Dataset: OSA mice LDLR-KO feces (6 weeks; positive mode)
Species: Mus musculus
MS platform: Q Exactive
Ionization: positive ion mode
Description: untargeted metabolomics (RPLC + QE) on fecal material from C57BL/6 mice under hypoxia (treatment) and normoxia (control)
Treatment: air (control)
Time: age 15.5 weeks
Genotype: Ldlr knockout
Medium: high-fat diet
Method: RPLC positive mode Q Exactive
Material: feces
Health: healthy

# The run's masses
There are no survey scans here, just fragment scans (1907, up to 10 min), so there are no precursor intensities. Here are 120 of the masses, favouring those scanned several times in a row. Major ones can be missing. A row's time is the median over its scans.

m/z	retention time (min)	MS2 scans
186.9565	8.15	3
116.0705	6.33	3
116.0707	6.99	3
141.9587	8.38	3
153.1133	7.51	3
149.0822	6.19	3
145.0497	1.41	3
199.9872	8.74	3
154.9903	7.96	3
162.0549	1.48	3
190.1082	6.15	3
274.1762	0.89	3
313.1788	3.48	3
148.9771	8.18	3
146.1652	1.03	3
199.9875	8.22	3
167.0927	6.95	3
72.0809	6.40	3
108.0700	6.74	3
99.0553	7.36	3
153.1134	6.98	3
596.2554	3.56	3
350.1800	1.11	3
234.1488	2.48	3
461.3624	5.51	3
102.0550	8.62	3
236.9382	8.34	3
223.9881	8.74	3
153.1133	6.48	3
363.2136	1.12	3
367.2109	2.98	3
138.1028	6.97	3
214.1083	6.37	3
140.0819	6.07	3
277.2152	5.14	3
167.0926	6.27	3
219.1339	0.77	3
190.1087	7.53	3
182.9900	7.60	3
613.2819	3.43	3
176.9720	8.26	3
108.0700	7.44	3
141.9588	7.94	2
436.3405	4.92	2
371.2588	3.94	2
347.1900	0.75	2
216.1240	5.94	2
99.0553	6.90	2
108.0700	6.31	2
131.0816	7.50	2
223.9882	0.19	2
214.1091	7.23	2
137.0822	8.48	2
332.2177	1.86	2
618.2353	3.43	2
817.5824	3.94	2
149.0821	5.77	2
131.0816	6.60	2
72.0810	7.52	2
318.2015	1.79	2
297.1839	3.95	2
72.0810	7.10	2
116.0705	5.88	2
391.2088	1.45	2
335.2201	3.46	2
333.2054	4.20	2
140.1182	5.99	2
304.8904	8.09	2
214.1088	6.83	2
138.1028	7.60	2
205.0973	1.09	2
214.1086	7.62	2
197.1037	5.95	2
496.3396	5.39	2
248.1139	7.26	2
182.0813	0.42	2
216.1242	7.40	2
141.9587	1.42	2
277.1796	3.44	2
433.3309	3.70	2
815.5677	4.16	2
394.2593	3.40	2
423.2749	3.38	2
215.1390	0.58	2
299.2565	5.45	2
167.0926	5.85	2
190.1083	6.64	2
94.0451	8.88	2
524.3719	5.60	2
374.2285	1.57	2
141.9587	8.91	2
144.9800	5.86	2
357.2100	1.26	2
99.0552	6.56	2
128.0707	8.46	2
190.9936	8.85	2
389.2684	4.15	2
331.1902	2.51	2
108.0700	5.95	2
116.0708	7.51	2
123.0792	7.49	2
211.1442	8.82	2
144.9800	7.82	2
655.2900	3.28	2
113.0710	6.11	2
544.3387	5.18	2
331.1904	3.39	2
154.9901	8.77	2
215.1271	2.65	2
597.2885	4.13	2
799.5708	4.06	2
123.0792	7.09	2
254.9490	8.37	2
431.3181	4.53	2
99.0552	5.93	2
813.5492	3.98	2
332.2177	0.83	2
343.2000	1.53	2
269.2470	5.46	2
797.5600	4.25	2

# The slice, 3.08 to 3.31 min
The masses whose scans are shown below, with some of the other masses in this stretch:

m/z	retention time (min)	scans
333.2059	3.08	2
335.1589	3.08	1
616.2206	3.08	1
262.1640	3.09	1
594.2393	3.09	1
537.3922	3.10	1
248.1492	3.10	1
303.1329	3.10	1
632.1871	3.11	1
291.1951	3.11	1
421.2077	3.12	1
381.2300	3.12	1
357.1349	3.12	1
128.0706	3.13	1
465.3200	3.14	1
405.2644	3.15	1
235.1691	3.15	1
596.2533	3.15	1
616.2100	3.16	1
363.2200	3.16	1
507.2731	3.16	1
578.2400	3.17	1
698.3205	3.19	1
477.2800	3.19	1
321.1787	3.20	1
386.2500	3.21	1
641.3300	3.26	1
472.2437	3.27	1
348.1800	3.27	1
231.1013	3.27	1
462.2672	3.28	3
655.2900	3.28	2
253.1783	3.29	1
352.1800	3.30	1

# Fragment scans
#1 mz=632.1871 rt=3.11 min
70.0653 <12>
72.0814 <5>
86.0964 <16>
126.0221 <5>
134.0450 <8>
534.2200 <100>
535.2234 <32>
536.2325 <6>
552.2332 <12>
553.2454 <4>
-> Neutral losses: SO3 to 552.2332. Low-mass fragments fit 86.0964 C5H12N+, 70.0653 C4H8N+. No confident formula. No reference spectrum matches.

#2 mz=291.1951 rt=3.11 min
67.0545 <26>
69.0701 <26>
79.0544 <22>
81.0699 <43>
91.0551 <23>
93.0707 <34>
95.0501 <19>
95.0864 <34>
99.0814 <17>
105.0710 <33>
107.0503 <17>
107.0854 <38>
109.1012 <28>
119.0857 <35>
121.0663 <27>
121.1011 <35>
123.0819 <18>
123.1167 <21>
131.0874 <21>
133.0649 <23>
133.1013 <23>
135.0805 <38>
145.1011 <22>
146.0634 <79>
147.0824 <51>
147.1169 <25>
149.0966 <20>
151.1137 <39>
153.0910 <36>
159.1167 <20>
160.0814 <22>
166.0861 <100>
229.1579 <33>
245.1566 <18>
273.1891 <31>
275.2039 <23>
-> Low-mass fragments fit 159.1167 C12H15+, 149.0966 C10H13O+, 147.1169 C11H15+, 145.1011 C11H13+, 133.1013 C10H13+, 123.1167 C9H15+, 121.1011 C9H13+, 119.0857 C9H11+, 109.1012 C8H13+, 107.0854 C8H11+, 105.0710 C8H9+, 99.0814 C6H11O+, 95.0864 C7H11+, 95.0501 C6H7O+, 93.0707 C7H9+, 91.0551 C7H7+, 81.0699 C6H9+, 79.0544 C6H7+, 69.0701 C5H9+, 67.0545 C5H7+. Commonly read as 91.0551 (benzyl or tropylium), though other structures fit. No confident formula. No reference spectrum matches.

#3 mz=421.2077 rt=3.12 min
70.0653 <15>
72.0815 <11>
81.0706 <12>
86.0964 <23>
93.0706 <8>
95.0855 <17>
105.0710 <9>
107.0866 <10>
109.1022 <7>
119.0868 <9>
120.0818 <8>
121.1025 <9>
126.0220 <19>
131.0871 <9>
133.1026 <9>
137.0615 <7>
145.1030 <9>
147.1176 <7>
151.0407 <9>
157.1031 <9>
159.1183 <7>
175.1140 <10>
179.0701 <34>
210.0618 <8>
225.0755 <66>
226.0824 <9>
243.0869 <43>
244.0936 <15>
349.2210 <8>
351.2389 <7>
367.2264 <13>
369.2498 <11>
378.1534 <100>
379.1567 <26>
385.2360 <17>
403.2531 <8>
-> Low-mass fragments fit 147.1176 C11H15+, 120.0818 C8H10N+, 109.1022 C8H13+, 107.0866 C8H11+, 105.0710 C8H9+, 95.0855 C7H11+, 93.0706 C7H9+, 86.0964 C5H12N+, 81.0706 C6H9+, 72.0815 C4H10N+, 70.0653 C4H8N+. Commonly read as 86.0964 (leucine or isoleucine immonium), 70.0653 (proline immonium), though other structures fit. No confident formula. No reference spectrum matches.

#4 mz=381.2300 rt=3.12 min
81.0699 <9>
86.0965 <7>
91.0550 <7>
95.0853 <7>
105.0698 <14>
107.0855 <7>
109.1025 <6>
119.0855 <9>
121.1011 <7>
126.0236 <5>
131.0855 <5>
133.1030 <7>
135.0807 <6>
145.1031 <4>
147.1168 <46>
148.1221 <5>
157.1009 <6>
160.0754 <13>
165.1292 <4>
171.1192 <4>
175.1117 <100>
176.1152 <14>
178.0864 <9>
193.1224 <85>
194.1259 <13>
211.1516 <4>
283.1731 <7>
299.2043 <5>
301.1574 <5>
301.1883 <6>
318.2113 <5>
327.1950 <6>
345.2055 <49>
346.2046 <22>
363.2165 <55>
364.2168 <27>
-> Ion C21H33O6+, likely [M+H]+ of C21H32O6; structure open.
Annotated peaks:
  81.0699 C6H9+
  91.0550 C7H7+
  95.0853 C7H11+
  105.0698 C8H9+
  107.0855 C8H11+
  119.0855 C9H11+
  121.1011 C9H13+
  131.0855 C10H11+
  135.0807 C9H11O+
  147.1168 C11H15+
  157.1009 C12H13+
  175.1117 C12H15O+
  193.1224 C12H17O2+
  327.1950 C21H27O3+ (loss of 3 H2O)
  345.2055 C21H29O4+ (loss of 2 H2O)
  363.2165 C21H31O5+ (loss of H2O)

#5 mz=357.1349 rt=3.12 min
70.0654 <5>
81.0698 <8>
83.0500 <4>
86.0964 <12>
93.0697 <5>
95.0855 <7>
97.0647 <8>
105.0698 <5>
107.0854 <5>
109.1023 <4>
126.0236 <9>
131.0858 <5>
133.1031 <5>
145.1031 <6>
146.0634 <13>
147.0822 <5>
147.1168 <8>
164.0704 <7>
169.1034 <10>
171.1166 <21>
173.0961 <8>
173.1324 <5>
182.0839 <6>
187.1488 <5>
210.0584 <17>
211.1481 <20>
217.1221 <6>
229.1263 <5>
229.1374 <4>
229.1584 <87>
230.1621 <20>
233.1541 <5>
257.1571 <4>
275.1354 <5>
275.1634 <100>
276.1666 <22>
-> Low-mass fragments fit 173.1324 C13H17+, 171.1166 C13H15+, 147.1168 C11H15+, 131.0858 C10H11+, 107.0854 C8H11+, 105.0698 C8H9+, 95.0855 C7H11+, 93.0697 C7H9+, 86.0964 C5H12N+, 81.0698 C6H9+, 70.0654 C4H8N+. No confident formula. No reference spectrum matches.

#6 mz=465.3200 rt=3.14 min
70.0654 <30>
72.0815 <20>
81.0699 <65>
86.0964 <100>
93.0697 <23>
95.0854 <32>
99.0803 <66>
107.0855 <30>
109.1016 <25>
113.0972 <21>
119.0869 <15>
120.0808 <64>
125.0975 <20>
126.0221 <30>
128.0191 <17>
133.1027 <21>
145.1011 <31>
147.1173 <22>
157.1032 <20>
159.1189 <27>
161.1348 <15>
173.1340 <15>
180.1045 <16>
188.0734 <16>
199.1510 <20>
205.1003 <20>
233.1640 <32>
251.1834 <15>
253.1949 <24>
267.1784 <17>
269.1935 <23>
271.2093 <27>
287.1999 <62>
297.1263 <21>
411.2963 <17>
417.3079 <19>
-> Low-mass fragments fit 147.1173 C11H15+, 145.1011 C11H13+, 120.0808 C8H10N+, 113.0972 C7H13O+, 109.1016 C8H13+, 107.0855 C8H11+, 95.0854 C7H11+, 93.0697 C7H9+, 86.0964 C5H12N+, 81.0699 C6H9+, 72.0815 C4H10N+, 70.0654 C4H8N+. Commonly read as 120.0808 (phenylalanine immonium), 86.0964 (leucine or isoleucine immonium), 70.0654 (proline immonium), though other structures fit. No confident formula. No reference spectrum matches.

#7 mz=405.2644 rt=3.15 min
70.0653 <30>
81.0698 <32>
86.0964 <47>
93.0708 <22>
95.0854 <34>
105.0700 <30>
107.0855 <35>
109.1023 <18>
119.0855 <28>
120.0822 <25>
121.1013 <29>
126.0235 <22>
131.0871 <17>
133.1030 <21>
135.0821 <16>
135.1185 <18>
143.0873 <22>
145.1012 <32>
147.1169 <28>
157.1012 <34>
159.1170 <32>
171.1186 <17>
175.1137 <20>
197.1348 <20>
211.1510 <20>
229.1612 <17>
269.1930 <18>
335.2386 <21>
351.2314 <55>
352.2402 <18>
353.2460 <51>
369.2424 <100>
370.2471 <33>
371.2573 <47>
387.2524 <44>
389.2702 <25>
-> Neutral losses: H2O to 387.2524, 2 H2O to 369.2424, 3 H2O to 351.2314. Low-mass fragments fit 159.1170 C12H15+, 157.1012 C12H13+, 147.1169 C11H15+, 145.1012 C11H13+, 121.1013 C9H13+, 119.0855 C9H11+, 109.1023 C8H13+, 107.0855 C8H11+, 105.0700 C8H9+, 95.0854 C7H11+, 93.0708 C7H9+, 86.0964 C5H12N+, 81.0698 C6H9+, 70.0653 C4H8N+. Commonly read as 86.0964 (leucine or isoleucine immonium), 70.0653 (proline immonium), though other structures fit. No confident formula. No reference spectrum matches.

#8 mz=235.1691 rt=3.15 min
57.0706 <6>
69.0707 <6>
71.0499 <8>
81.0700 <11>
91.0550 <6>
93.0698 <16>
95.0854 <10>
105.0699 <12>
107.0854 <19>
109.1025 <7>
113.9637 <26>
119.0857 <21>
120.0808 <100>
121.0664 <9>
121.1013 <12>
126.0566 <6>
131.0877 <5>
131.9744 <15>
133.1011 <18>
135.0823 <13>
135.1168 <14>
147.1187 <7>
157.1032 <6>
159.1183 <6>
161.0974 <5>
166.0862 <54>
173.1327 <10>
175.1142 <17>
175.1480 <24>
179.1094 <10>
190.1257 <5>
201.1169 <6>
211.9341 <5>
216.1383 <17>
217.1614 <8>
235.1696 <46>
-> Neutral losses: C2H4O2 to 175.1480. Low-mass fragments fit 173.1327 C13H17+, 135.1168 C10H15+, 133.1011 C10H13+, 121.1013 C9H13+, 119.0857 C9H11+, 107.0854 C8H11+, 105.0699 C8H9+, 95.0854 C7H11+, 93.0698 C7H9+, 91.0550 C7H7+, 81.0700 C6H9+, 71.0499 C4H7O+, 69.0707 C5H9+, 57.0706 C4H9+. No confident formula. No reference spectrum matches.

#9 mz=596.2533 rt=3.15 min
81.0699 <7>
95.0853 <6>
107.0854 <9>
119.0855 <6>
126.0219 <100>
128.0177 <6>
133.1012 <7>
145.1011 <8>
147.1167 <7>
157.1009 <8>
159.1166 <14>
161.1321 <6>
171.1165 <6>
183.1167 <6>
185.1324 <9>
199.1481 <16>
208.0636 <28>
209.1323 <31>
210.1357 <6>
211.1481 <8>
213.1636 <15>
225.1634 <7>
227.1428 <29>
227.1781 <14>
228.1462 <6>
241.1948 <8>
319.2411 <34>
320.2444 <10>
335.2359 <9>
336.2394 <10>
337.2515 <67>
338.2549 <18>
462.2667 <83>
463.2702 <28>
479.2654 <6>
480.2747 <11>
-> [M+H]+ of C26H45NO10S2; a weak lead is 3-Sulfocholyltaurine, CC(CCC(=O)NCCS(=O)(=O)O)C1CCC2C3C(O)CC4CC(OS(=O)(=O)O)CCC4(C)C3CC(O)C12C or something close to it. Class: Steroids and steroid derivatives.
Annotated peaks:
  81.0699 C6H9+
  95.0853 C7H11+
  107.0854 C8H11+
  119.0855 C9H11+
  126.0219 C2H8NO3S+
  133.1012 C10H13+
  145.1011 C11H13+
  147.1167 C11H15+
  157.1009 C12H13+
  159.1166 C12H15+
  161.1321 C12H17+
  171.1165 C13H15+
  183.1167 C14H15+
  185.1324 C14H17+
  199.1481 C15H19+
  208.0636 C7H14NO4S+
  209.1323 C16H17+
  211.1481 C16H19+
  213.1636 C16H21+
  225.1634 C17H21+
  227.1428 C16H19O+
  227.1781 C17H23+
  241.1948 C18H25+
  319.2411 C24H31+
  335.2359 C24H31O+
  337.2515 C24H33O+
  462.2667 C22H40NO9+
Structure candidates for C26H45NO10S2 [M+H]+, most likely first:
  0.40 3-Sulfocholyltaurine, CC(CCC(=O)NCCS(=O)(=O)O)C1CCC2C3C(O)CC4CC(OS(=O)(=O)O)CCC4(C)C3CC(O)C12C
  0.13 CC(CCC(=O)NCCS(=O)(=O)O)C1CCC2C3C(OS(=O)(=O)O)CC4CC(O)CCC4(C)C3CC(O)C12C
  0.06 CC(CCC(=O)NCCS(=O)(=O)O)C1CCC2C3C(OS(=O)(=O)O)C(O)C4CC(O)CCC4(C)C3CCC12C
  0.41 other

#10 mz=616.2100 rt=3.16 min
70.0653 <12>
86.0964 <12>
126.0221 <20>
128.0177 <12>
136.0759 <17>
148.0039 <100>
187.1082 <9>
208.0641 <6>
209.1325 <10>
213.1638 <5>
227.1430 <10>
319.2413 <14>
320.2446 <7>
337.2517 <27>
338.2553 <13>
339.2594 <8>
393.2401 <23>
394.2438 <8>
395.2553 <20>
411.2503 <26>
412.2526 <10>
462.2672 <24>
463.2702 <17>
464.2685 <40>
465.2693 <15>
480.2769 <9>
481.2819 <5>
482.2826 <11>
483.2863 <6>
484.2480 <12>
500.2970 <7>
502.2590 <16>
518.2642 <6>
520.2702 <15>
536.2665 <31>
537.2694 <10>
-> Low-mass fragments fit 86.0964 C5H12N+, 70.0653 C4H8N+. No confident formula. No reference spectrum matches.

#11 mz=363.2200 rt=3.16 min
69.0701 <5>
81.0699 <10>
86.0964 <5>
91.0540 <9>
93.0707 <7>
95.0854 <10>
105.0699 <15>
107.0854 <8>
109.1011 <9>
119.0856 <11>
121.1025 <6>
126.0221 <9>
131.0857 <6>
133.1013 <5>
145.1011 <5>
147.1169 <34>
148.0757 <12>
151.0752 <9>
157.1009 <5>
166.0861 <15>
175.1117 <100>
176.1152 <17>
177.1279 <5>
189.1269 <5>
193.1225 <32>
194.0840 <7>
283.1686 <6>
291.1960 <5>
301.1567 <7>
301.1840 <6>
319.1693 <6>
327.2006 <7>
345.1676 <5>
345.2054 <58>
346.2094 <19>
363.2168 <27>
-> Comes out with scan 4, and together they fit one molecule, C21H32O6, as [M+H]+ there and [M+H-H2O]+ here. Going by this scan only: Low-mass fragments fit 157.1009 C12H13+, 147.1169 C11H15+, 133.1013 C10H13+, 131.0857 C10H11+, 119.0856 C9H11+, 109.1011 C8H13+, 107.0854 C8H11+, 105.0699 C8H9+, 95.0854 C7H11+, 93.0707 C7H9+, 91.0540 C7H7+, 86.0964 C5H12N+, 81.0699 C6H9+. No confident formula. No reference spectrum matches.

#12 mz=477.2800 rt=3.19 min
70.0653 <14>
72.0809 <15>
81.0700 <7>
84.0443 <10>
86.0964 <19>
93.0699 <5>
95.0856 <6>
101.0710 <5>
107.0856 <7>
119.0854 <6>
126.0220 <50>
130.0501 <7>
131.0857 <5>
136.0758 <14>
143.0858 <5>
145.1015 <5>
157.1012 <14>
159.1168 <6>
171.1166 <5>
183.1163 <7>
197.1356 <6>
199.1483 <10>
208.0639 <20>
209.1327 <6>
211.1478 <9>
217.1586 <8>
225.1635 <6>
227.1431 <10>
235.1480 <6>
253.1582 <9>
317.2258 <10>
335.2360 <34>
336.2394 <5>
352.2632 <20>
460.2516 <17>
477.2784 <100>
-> Neutral losses: NH3 to 460.2516. Low-mass fragments fit 171.1166 C13H15+, 159.1168 C12H15+, 157.1012 C12H13+, 145.1015 C11H13+, 143.0858 C11H11+, 131.0857 C10H11+, 130.0501 C5H8NO3+, 119.0854 C9H11+, 107.0856 C8H11+, 101.0710 C4H9N2O+, 95.0856 C7H11+, 93.0699 C7H9+, 86.0964 C5H12N+, 84.0443 C4H6NO+, 81.0700 C6H9+, 72.0809 C4H10N+, 70.0653 C4H8N+. Commonly read as 86.0964 (leucine or isoleucine immonium), 84.0443 (glutamate or glutamine fragment), 70.0653 (proline immonium), though other structures fit. Ranked ion formulas (unconfirmed): C26H41N2O4S+, score 0.17. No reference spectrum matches.

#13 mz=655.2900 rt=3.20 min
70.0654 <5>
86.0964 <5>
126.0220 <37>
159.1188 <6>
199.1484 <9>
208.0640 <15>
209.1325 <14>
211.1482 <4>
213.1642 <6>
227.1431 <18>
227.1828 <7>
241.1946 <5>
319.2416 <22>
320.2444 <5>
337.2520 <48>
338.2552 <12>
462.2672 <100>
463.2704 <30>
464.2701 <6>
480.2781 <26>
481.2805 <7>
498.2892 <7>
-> Ion C28H51N2O11S2+, likely [M+NH4]+ of C28H47NO11S2; structure open. Class: Steroids and steroid derivatives.
Annotated peaks:
  70.0654 C4H8N+
  86.0964 C5H12N+
  126.0220 C2H8NO3S+
  199.1484 C15H19+
  208.0640 C7H14NO4S+
  211.1482 C16H19+
  213.1642 C16H21+
  227.1431 C16H19O+
  227.1828 C14H27S+
  241.1946 C18H25+

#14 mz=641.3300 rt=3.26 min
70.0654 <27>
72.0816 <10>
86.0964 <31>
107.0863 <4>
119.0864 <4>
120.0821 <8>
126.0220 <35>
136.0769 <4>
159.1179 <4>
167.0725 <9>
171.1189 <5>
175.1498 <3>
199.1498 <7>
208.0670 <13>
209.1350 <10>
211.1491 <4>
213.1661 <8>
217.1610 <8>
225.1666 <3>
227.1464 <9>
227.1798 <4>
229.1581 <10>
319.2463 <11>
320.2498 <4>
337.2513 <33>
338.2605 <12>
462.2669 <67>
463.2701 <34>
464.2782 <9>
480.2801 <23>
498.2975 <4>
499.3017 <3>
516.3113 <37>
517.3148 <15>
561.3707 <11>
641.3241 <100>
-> Neutral losses: SO3 to 561.3707. Low-mass fragments fit 159.1179 C12H15+, 119.0864 C9H11+, 107.0863 C8H11+, 86.0964 C5H12N+, 72.0816 C4H10N+, 70.0654 C4H8N+. Commonly read as 86.0964 (leucine or isoleucine immonium), 70.0654 (proline immonium), though other structures fit. No confident formula. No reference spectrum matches.

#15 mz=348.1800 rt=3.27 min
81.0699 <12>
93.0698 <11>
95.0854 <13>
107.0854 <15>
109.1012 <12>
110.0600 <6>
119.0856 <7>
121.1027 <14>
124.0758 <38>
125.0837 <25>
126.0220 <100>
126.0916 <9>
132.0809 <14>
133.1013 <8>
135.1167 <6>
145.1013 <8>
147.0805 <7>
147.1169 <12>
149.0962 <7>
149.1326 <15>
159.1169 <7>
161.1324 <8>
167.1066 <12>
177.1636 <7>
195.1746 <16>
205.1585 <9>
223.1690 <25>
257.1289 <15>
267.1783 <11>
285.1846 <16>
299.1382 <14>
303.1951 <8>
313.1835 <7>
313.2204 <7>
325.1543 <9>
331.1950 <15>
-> Ion formula probably C19H26NO5+. The call may need more than this one scan.
Annotated peaks:
  81.0699 C6H9+
  93.0698 C7H9+
  95.0854 C7H11+
  107.0854 C8H11+
  109.1012 C8H13+
  110.0600 C6H8NO+
  119.0856 C9H11+
  124.0758 C7H10NO+
  126.0916 C7H12NO+
  132.0809 C9H10N+
  133.1013 C10H13+
  135.1167 C10H15+
  145.1013 C11H13+
  147.0805 C10H11O+
  147.1169 C11H15+
  149.0962 C10H13O+
  149.1326 C11H17+
  159.1169 C12H15+
  161.1324 C12H17+
  167.1066 C10H15O2+
  177.1636 C13H21+
  195.1746 C13H23O+
  205.1585 C14H21O+
  223.1690 C14H23O2+

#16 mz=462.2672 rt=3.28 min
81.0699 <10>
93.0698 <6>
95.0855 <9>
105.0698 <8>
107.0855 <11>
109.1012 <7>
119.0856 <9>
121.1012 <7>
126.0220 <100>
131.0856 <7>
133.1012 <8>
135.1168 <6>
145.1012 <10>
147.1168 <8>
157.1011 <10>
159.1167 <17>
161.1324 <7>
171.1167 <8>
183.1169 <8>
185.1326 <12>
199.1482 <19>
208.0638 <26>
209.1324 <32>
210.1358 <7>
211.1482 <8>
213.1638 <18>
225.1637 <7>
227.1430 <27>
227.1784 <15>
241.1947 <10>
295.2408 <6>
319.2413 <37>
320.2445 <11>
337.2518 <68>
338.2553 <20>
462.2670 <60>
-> Ion formula probably C26H40NO4S+.
Annotated peaks:
  81.0699 C6H9+
  93.0698 C7H9+
  95.0855 C7H11+
  105.0698 C8H9+
  107.0855 C8H11+
  109.1012 C8H13+
  119.0856 C9H11+
  121.1012 C9H13+
  126.0220 C2H8NO3S+
  131.0856 C10H11+
  133.1012 C10H13+
  135.1168 C10H15+
  145.1012 C11H13+
  147.1168 C11H15+
  157.1011 C12H13+
  159.1167 C12H15+
  161.1324 C12H17+
  171.1167 C13H15+
  183.1169 C14H15+
  185.1326 C14H17+
  199.1482 C15H19+
  208.0638 C7H14NO4S+
  209.1324 C16H17+
  211.1482 C16H19+
  213.1638 C16H21+
  225.1637 C17H21+
  227.1430 C16H19O+
  227.1784 C17H23+
  241.1947 C18H25+
  295.2408 C22H31+
  319.2413 C24H31+
  337.2518 C24H33O+
  462.2670 C26H40NO4S+ precursor

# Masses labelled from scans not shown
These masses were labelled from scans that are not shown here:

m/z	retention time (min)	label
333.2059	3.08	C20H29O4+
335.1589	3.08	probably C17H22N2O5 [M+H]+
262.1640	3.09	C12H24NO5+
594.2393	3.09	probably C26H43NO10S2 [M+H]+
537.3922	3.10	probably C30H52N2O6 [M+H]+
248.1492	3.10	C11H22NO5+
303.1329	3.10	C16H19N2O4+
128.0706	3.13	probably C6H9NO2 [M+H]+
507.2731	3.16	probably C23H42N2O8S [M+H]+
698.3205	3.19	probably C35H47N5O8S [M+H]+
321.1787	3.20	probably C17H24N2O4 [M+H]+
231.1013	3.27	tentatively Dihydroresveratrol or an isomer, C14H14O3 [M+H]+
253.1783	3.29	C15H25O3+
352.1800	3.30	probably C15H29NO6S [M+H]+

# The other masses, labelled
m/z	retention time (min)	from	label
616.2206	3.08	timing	probably [M+Na]+ of the molecule that gives 594.2393 (C26H43NO10S2)
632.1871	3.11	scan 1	unlabelled
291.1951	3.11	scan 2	unlabelled
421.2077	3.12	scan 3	unlabelled
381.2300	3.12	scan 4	probably C21H32O6 [M+H]+
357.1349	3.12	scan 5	unlabelled
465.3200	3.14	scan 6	unlabelled
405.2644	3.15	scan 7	unlabelled
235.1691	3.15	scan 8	unlabelled
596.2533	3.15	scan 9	tentatively 3-Sulfocholyltaurine or an isomer, C26H45NO10S2 [M+H]+
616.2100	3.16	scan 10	unlabelled
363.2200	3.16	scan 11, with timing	probably [M+H-H2O]+ of the molecule that gives 381.2300 (C21H32O6)
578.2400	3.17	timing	probably [M+H-H2O]+ of the molecule that gives 596.2533 (tentatively 3-Sulfocholyltaurine or an isomer)
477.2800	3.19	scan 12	unlabelled
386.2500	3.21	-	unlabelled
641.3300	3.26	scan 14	unlabelled
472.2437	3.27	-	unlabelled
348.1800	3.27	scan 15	tentatively C19H26NO5+
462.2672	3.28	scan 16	tentatively C26H40NO4S+
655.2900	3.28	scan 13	probably C28H47NO11S2 [M+NH4]+

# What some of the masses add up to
- At 3.09 min, 2 masses probably come from one molecule, C26H43NO10S2: 594.2393 [M+H]+ and 616.2206 [M+Na]+.
- At 3.12 min, 2 masses probably come from one molecule, C21H32O6: 381.2300 [M+H]+ and 363.2200 [M+H-H2O]+.
- At 3.15 min, 2 masses probably come from one molecule, tentatively 3-Sulfocholyltaurine or an isomer (C26H45NO10S2): 596.2533 [M+H]+ and 578.2400 [M+H-H2O]+.